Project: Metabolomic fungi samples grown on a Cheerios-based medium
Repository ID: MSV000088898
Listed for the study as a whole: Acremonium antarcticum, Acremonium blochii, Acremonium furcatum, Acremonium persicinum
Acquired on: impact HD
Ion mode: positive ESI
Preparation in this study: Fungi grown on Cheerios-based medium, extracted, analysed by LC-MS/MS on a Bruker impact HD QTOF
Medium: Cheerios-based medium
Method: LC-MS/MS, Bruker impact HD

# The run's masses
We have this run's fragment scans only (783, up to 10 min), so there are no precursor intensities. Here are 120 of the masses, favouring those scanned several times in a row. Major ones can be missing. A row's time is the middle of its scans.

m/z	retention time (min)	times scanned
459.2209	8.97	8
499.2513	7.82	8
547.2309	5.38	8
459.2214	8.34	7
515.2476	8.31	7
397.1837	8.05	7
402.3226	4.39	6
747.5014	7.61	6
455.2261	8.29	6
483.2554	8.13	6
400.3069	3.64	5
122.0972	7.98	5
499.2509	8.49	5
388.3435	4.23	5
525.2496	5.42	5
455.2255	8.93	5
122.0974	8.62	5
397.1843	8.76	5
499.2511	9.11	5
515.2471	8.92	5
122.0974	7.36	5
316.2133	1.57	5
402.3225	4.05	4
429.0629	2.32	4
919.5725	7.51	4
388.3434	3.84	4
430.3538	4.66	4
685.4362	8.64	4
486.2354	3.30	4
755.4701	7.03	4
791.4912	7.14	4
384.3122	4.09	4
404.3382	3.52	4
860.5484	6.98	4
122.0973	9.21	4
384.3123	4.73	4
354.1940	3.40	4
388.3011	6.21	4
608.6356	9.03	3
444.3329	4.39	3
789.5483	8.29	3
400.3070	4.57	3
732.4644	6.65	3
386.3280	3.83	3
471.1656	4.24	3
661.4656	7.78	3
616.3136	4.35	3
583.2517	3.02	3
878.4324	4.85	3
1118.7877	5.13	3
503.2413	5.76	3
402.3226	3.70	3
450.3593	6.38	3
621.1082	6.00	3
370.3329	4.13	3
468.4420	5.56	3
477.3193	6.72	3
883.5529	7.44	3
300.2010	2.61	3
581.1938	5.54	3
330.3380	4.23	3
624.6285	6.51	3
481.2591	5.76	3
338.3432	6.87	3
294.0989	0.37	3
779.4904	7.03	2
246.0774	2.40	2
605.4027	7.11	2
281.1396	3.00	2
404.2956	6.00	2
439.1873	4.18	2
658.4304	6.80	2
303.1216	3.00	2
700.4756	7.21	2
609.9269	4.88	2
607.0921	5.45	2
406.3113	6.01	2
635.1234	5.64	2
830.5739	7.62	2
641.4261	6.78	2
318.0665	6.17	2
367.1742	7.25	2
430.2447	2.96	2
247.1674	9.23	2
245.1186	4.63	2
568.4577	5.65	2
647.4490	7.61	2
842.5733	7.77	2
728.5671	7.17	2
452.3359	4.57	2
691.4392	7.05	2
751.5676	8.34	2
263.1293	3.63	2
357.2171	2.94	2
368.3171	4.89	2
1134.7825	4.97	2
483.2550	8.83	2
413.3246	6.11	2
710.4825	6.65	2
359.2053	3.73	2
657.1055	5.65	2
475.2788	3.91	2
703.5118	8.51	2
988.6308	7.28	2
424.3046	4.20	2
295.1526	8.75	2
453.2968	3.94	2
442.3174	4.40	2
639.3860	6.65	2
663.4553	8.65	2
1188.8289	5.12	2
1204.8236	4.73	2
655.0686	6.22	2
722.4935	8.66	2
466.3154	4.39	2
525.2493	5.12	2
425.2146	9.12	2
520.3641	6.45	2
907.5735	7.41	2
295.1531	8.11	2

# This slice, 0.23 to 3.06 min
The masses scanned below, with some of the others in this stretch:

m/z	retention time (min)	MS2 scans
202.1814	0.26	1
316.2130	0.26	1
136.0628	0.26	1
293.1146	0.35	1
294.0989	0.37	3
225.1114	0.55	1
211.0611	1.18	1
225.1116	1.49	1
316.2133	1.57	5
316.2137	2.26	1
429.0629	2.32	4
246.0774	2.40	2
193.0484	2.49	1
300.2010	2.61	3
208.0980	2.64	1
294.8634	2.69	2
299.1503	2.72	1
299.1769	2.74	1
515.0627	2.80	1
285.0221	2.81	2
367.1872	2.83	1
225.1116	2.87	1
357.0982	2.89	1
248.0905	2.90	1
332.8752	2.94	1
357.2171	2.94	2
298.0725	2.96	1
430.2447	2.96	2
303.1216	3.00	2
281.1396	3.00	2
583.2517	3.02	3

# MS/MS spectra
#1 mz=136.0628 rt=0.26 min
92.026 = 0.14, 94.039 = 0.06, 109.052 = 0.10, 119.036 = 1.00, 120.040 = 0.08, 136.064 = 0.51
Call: The ion is C5H6N5+.
Assigned peaks: 109.052 = C4H5N4+; 119.036 = C5H3N4+; 136.064 = C5H6N5+ precursor

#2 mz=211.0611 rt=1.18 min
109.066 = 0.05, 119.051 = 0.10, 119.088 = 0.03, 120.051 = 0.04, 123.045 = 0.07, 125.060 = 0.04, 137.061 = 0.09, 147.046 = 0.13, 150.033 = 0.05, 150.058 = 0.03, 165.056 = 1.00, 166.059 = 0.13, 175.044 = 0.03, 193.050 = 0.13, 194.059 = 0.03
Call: Likely formula C10H10O5 ([M+H]+, ion C10H11O5+). Class: Benzene and substituted derivatives.
Assigned peaks: 109.066 = C7H9O+; 119.051 = C8H7O+; 125.060 = C7H9O2+; 137.061 = C8H9O2+; 147.046 = C9H7O2+; 165.056 = C9H9O3+; 193.050 = C10H9O4+

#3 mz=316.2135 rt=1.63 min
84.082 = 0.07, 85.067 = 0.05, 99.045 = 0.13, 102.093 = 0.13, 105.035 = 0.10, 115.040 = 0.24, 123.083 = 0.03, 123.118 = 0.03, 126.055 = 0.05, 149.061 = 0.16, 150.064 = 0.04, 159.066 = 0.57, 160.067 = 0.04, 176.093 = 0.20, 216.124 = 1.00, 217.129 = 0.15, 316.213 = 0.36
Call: [M+H]+ of C16H29NO5; best candidate, uncertain: COC(=O)CCC(=O)OCCN1C(C)(C)CC(O)CC1(C)C.
Possible structures for C16H29NO5 [M+H]+ (probability): COC(=O)CCC(=O)OCCN1C(C)(C)CC(O)CC1(C)C: 53%; C=C(CC(=O)OC)OOCCN1C(C)(C)CC(O)CC1(C)C: 6%; COC(=O)CCC(=O)OCCN1C(C)(C)CCC(O)C1(C)C: 3%; other: 38%
Assigned peaks: 84.082 = C5H10N+; 99.045 = C5H7O2+; 102.093 = C5H12NO+; 105.035 = C7H5O+; 115.040 = C5H7O3+; 126.055 = C6H8NO2+; 149.061 = C9H9O2+; 159.066 = C7H11O4+; 176.093 = C7H14NO4+; 216.124 = C10H18NO4+; 316.213 = C16H30NO5+ precursor

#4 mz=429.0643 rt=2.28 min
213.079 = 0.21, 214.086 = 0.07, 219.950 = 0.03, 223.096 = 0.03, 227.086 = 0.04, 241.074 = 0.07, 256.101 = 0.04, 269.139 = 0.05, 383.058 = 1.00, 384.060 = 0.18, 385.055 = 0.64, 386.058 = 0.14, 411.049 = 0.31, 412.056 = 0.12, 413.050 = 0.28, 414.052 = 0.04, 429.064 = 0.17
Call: Tentative composition C18H19Cl2N2O6+.

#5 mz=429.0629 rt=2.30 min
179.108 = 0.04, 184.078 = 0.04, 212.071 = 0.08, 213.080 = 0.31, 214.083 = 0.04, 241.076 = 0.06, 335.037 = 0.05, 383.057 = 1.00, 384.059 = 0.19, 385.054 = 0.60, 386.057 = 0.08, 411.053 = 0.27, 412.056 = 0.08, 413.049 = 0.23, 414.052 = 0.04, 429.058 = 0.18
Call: Tentative composition C18H19Cl2N2O6+.
Assigned peaks: 212.071 = C13H10NO2+; 213.080 = C10H14ClN2O+; 241.076 = C11H14ClN2O2+; 335.037 = C16H13Cl2N2O2+; 383.057 = C17H17Cl2N2O4+; 411.053 = C18H17Cl2N2O5+

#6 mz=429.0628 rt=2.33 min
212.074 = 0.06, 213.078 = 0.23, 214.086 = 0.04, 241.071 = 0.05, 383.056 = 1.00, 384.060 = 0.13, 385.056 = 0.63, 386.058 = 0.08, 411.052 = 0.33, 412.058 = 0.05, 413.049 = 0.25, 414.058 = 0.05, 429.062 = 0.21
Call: Tentative composition C18H19Cl2N2O6+.

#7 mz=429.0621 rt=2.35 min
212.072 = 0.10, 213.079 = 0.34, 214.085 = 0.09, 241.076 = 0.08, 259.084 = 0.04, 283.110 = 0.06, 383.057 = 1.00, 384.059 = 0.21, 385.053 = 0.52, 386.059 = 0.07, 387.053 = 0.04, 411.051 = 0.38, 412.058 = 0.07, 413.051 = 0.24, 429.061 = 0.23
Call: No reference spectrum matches. Candidate ion formulas, none certain: C17H18FN2O6S2+ 0.21. Mass differences fit H2O to 411.051, CH2O2 to 383.057.

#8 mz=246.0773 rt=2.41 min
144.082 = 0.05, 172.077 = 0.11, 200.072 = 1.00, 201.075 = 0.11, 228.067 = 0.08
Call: Likely formula C13H11NO4 ([M+H]+, ion C13H12NO4+).
Assigned peaks: 144.082 = C10H10N+; 172.077 = C11H10NO+; 200.072 = C12H10NO2+; 228.067 = C13H10NO3+

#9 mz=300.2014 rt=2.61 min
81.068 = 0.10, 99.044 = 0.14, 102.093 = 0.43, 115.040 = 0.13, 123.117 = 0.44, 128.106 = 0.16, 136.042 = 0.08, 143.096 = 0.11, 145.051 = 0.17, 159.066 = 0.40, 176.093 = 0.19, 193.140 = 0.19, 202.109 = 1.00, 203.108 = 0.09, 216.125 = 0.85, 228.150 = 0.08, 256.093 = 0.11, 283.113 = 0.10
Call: Probably not a sample metabolite as such: magnesium adduct ion, MgC12H31NO4Na+.

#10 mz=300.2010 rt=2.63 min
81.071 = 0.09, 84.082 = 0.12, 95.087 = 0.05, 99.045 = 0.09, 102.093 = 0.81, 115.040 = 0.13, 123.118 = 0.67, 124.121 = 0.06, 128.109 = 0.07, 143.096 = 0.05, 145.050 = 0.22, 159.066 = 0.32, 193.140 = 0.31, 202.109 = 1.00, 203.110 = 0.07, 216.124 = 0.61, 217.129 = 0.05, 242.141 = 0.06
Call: Probably not a sample metabolite as such: magnesium adduct ion, MgC12H31NO4Na+.

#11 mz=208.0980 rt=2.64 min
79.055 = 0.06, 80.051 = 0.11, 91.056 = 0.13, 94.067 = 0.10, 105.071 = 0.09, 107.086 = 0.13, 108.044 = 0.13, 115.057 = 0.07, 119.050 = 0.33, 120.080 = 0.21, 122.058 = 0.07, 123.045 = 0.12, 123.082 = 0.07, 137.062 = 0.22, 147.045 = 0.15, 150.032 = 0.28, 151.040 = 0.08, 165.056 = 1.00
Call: The ion is C11H14NO3+.
Possible structures for C11H13NO3 [M+H]+ (probability): 6-methyl-7,8-dihydro-5H-[1,3]dioxolo[4,5-g]isoquinolin-4-ol, CN1CCc2cc3c(c(O)c2C1)OCO3: 25%; other: 75%
Assigned peaks: 79.055 = C6H7+; 80.051 = C5H6N+; 105.071 = C8H9+; 107.086 = C8H11+; 119.050 = C8H7O+; 123.082 = C8H11O+; 137.062 = C8H9O2+; 147.045 = C9H7O2+; 150.032 = C8H6O3+•; 151.040 = C8H7O3+; 165.056 = C9H9O3+

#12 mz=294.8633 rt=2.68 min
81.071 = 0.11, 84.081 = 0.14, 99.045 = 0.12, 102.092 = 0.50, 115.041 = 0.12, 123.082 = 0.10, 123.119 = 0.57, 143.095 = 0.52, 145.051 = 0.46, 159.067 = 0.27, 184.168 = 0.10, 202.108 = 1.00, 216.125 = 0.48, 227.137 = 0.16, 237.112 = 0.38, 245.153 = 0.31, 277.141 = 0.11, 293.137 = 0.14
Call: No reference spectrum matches. Formula: undetermined. By mass alone: 84.081 C5H10N+, 81.071 C6H9+.

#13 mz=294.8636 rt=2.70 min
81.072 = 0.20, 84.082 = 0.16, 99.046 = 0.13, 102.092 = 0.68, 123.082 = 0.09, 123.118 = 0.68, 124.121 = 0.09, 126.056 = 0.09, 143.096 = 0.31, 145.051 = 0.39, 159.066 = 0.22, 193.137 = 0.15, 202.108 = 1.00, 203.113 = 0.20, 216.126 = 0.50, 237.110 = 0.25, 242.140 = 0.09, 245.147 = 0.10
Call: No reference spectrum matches. Formula: undetermined. By mass alone: 84.082 C5H10N+. Often a marker: 84.082 (lysine or pipecolate immonium); isomers are possible.

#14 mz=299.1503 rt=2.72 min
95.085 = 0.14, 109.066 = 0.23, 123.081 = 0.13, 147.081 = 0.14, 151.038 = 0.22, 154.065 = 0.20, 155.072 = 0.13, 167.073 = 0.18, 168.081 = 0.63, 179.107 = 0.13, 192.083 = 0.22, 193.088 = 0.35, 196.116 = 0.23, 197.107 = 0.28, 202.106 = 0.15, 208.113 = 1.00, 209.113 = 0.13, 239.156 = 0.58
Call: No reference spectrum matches. Formula: undetermined. By mass alone: 123.081 C8H11O+, 109.066 C7H9O+.

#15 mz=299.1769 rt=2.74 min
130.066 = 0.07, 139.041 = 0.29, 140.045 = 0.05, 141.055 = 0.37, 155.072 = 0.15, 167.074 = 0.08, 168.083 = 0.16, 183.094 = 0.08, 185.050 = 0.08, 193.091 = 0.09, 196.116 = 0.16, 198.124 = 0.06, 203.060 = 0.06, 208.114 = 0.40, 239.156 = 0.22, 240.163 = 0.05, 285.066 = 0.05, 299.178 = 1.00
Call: The ion is C18H23N2O2+.

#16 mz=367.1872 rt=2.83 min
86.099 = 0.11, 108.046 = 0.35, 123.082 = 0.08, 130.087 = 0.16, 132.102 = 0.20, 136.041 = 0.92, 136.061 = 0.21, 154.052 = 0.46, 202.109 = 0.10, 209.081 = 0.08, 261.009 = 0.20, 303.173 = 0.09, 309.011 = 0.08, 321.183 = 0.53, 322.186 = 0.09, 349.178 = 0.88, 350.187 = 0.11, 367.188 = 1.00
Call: Likely formula C18H26N2O6 ([M+H]+, ion C18H27N2O6+).
Assigned peaks: 108.046 = C6H6NO+; 123.082 = C8H11O+; 130.087 = C6H12NO2+; 132.102 = C6H14NO2+; 136.041 = C7H6NO2+; 136.061 = C4H10NO4+; 202.109 = C9H16NO4+; 303.173 = C17H23N2O3+; 321.183 = C17H25N2O4+; 349.178 = C18H25N2O5+; 350.187 = C18H26N2O5+•; 367.188 = C18H27N2O6+ precursor

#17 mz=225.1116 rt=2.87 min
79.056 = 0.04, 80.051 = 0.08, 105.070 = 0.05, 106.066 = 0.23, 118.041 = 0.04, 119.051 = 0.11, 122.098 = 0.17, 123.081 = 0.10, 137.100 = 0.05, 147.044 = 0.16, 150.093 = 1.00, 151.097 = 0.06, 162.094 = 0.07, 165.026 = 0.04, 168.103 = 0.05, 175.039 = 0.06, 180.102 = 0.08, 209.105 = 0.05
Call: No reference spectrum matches. Formula: undetermined. By mass alone: 150.093 C9H12NO+, 122.098 C8H12N+, 106.066 C7H8N+.

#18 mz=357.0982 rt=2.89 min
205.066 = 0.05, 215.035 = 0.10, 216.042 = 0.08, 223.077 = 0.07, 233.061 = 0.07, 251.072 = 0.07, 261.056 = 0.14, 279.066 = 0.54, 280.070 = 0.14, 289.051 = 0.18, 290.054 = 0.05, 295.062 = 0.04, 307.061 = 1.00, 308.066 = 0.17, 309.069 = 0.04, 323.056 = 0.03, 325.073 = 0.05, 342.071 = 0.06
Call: Tentative composition C19H17O7+.
Assigned peaks: 205.066 = C15H9O+; 215.035 = C12H7O4+; 223.077 = C15H11O2+; 233.061 = C16H9O2+; 251.072 = C16H11O3+; 261.056 = C17H9O3+; 307.061 = C18H11O5+; 325.073 = C18H13O6+

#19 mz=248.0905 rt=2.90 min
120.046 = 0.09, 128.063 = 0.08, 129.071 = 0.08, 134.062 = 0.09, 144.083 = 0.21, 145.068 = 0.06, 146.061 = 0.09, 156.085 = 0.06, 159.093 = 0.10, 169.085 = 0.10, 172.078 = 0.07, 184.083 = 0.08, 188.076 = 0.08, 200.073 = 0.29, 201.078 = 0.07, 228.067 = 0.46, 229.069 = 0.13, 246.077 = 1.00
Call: Tentative composition C11H15NNaO4+. This scan alone may not settle the call. Some main peaks are unassigned, so the spectrum may be mixed.

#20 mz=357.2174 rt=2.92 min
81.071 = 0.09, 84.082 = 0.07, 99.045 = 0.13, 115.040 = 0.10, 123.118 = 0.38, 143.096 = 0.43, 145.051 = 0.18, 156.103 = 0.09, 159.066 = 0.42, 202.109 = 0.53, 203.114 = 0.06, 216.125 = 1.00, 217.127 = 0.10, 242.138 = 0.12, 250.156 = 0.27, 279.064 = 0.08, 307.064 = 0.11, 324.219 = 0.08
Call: Probably not a sample metabolite as such: magnesium adduct ion, MgC17H34N2O2Cl+.

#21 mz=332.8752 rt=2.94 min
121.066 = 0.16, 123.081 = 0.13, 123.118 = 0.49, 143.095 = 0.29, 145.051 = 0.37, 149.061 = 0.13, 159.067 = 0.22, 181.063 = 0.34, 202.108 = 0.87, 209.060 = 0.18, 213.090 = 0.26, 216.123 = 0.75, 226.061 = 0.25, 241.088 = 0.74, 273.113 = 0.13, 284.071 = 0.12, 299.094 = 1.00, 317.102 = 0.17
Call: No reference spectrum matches. Formula: undetermined. By mass alone: 123.118 C9H15+, 121.066 C8H9O+.

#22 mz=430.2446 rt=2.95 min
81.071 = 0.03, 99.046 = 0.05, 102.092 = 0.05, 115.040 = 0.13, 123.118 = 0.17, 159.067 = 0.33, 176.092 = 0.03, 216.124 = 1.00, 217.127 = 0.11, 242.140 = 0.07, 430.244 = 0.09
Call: Likely COC(=O)CCC(=O)OCCN1C(C)(C)CC(OC(=O)CCC(=O)OC)CC1(C)C (C21H35NO8, [M+H]+). Class: Carboxylic acids and derivatives.
Possible structures for C21H35NO8 [M+H]+ (probability): COC(=O)CCC(=O)OCCN1C(C)(C)CC(OC(=O)CCC(=O)OC)CC1(C)C: 78%; other: 22%
Assigned peaks: 99.046 = C5H7O2+; 102.092 = C5H12NO+; 115.040 = C5H7O3+; 123.118 = C9H15+; 159.067 = C7H11O4+; 216.124 = C10H18NO4+; 242.140 = C12H20NO4+; 430.244 = C21H36NO8+ precursor

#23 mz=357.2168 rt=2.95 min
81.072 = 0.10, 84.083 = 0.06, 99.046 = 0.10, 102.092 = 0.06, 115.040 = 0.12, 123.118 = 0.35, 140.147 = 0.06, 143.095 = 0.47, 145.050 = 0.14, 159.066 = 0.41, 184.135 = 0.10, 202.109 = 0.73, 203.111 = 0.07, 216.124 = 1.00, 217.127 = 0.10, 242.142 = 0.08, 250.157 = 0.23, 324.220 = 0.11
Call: Probably not a sample metabolite as such: magnesium adduct ion, MgC17H34N2O2Cl+.

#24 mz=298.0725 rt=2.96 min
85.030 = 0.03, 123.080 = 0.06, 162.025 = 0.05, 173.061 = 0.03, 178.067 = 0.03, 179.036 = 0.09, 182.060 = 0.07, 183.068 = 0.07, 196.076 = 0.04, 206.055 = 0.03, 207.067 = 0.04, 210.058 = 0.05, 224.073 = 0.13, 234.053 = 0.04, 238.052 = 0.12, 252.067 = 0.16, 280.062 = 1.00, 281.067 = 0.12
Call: Likely formula C16H11NO5 ([M+H]+, ion C16H12NO5+).
Possible structures for C16H11NO5 [M+H]+ (probability): O=C(O)C=Cc1coc(C=C2Oc3ccccc3NC2=O)c1: 6%; O=C(O)C=Cc1ccc(C=C2Oc3ccccc3NC2=O)o1: 5%; other: 89%
Assigned peaks: 179.036 = C9H7O4+; 210.058 = C13H8NO2+; 224.073 = C14H10NO2+; 238.052 = C14H8NO3+; 252.067 = C15H10NO3+; 280.062 = C16H10NO4+

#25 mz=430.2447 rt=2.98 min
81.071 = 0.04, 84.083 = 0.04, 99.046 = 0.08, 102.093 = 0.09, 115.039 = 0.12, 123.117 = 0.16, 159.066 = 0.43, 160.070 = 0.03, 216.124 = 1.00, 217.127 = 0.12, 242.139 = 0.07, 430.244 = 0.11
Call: Likely COC(=O)CCC(=O)OCCN1C(C)(C)CC(OC(=O)CCC(=O)OC)CC1(C)C (C21H35NO8, [M+H]+). Class: Carboxylic acids and derivatives.
Possible structures for C21H35NO8 [M+H]+ (probability): COC(=O)CCC(=O)OCCN1C(C)(C)CC(OC(=O)CCC(=O)OC)CC1(C)C: 78%; other: 22%
Assigned peaks: 102.093 = C5H12NO+; 115.039 = C5H7O3+; 123.117 = C9H15+; 159.066 = C7H11O4+; 216.124 = C10H18NO4+; 430.244 = C21H36NO8+ precursor

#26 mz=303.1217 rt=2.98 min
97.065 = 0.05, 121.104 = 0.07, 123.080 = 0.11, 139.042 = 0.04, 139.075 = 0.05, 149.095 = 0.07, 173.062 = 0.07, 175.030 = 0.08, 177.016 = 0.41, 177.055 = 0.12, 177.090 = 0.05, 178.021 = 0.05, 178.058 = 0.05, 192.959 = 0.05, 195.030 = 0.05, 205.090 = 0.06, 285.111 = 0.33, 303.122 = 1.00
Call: Likely formula C15H20O5 ([M+Na]+, ion C15H20NaO5+).

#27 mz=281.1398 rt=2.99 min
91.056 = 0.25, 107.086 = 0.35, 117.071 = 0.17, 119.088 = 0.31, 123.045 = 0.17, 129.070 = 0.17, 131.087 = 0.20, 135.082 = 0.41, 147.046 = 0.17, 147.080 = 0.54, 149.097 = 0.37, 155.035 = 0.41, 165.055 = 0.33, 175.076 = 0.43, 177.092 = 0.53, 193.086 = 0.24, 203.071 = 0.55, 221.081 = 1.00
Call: Appears at about the same time as scan 26, and the two masses fit one molecule, C15H20O5, as [M+Na]+ there and [M+H]+ here. That would make the ion C15H21O5+.

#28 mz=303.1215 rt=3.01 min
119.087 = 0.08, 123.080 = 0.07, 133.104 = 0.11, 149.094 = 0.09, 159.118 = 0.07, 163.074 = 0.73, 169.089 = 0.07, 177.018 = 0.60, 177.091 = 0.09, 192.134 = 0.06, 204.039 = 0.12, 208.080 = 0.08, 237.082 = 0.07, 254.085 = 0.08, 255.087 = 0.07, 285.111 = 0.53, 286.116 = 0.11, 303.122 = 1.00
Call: Tentative composition C15H20NaO5+.
Assigned peaks: 119.087 = C9H11+; 123.080 = C6H12NaO+; 149.094 = C8H14NaO+; 159.118 = C12H15+; 163.074 = C8H12NaO2+; 177.091 = C9H14NaO2+; 285.111 = C15H18NaO4+; 303.122 = C15H20NaO5+ precursor

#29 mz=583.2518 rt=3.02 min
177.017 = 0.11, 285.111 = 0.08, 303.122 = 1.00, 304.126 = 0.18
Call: Elutes with scan 26, and together they fit one molecule, C15H20O5, as [M+Na]+ there and [2M+Na]+ here. So this ion is probably C30H40NaO10+.
Assigned peaks: 177.017 = C7H6NaO4+; 285.111 = C15H18NaO4+; 303.122 = C15H20NaO5+

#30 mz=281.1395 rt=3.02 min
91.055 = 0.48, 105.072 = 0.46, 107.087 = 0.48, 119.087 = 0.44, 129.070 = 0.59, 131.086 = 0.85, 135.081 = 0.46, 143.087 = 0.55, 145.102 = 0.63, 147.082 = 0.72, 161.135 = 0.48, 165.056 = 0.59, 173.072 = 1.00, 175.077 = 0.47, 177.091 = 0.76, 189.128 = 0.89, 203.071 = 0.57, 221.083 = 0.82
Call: Elutes with scan 26, and together they fit one molecule, C15H20O5, as [M+Na]+ there and [M+H]+ here. The ion is then C15H21O5+.
Assigned peaks: 91.055 = C7H7+; 105.072 = C8H9+; 107.087 = C8H11+; 119.087 = C9H11+; 129.070 = C10H9+; 131.086 = C10H11+; 135.081 = C9H11O+; 143.087 = C11H11+; 145.102 = C11H13+; 147.082 = C10H11O+; 161.135 = C12H17+; 165.056 = C9H9O3+; 175.077 = C11H11O2+; 189.128 = C13H17O+; 203.071 = C12H11O3+; 221.083 = C12H13O4+

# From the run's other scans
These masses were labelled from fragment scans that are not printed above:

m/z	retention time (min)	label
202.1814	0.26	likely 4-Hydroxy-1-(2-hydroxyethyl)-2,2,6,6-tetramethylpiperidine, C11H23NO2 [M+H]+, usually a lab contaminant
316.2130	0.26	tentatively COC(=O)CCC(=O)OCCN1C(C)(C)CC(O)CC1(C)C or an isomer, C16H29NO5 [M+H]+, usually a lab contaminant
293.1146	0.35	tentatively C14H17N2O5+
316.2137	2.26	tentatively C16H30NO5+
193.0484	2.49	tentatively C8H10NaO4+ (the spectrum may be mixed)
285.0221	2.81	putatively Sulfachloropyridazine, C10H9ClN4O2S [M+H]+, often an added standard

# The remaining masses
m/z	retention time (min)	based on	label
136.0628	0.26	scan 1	C5H6N5+
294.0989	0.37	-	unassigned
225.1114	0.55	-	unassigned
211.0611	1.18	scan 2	probably C10H10O5 [M+H]+
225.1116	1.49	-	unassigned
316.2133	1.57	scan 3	tentatively COC(=O)CCC(=O)OCCN1C(C)(C)CC(O)CC1(C)C, C16H29NO5 [M+H]+, usually a lab contaminant
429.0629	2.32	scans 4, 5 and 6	tentatively C18H19Cl2N2O6+
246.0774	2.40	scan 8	probably C13H11NO4 [M+H]+
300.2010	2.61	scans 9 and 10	probably a magnesium adduct ion
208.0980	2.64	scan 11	C11H14NO3+
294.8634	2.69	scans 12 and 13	unassigned
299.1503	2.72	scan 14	unassigned
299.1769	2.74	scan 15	probably C18H23N2O2+
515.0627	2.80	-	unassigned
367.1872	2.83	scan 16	probably C18H26N2O6 [M+H]+
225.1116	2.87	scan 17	unassigned
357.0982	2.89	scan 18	tentatively C19H17O7+
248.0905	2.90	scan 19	tentatively C11H15NNaO4+ (the spectrum may be mixed)
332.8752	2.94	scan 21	unassigned
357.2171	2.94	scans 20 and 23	probably a magnesium adduct ion
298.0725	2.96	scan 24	probably C16H11NO5 [M+H]+
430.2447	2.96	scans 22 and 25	likely COC(=O)CCC(=O)OCCN1C(C)(C)CC(OC(=O)CCC(=O)OC)CC1(C)C, C21H35NO8 [M+H]+, usually a lab contaminant
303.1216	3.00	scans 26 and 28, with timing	probably [M+Na]+ of the molecule that gives 281.1396 (C15H20O5)
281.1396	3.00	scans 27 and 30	probably C15H20O5 [M+H]+
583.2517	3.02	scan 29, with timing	probably [2M+Na]+ of the molecule that gives 281.1396 (C15H20O5)

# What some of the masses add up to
- At 3.00 min, 3 masses probably come from one molecule, C15H20O5: 281.1396 [M+H]+, 303.1216 [M+Na]+ and 583.2517 [2M+Na]+.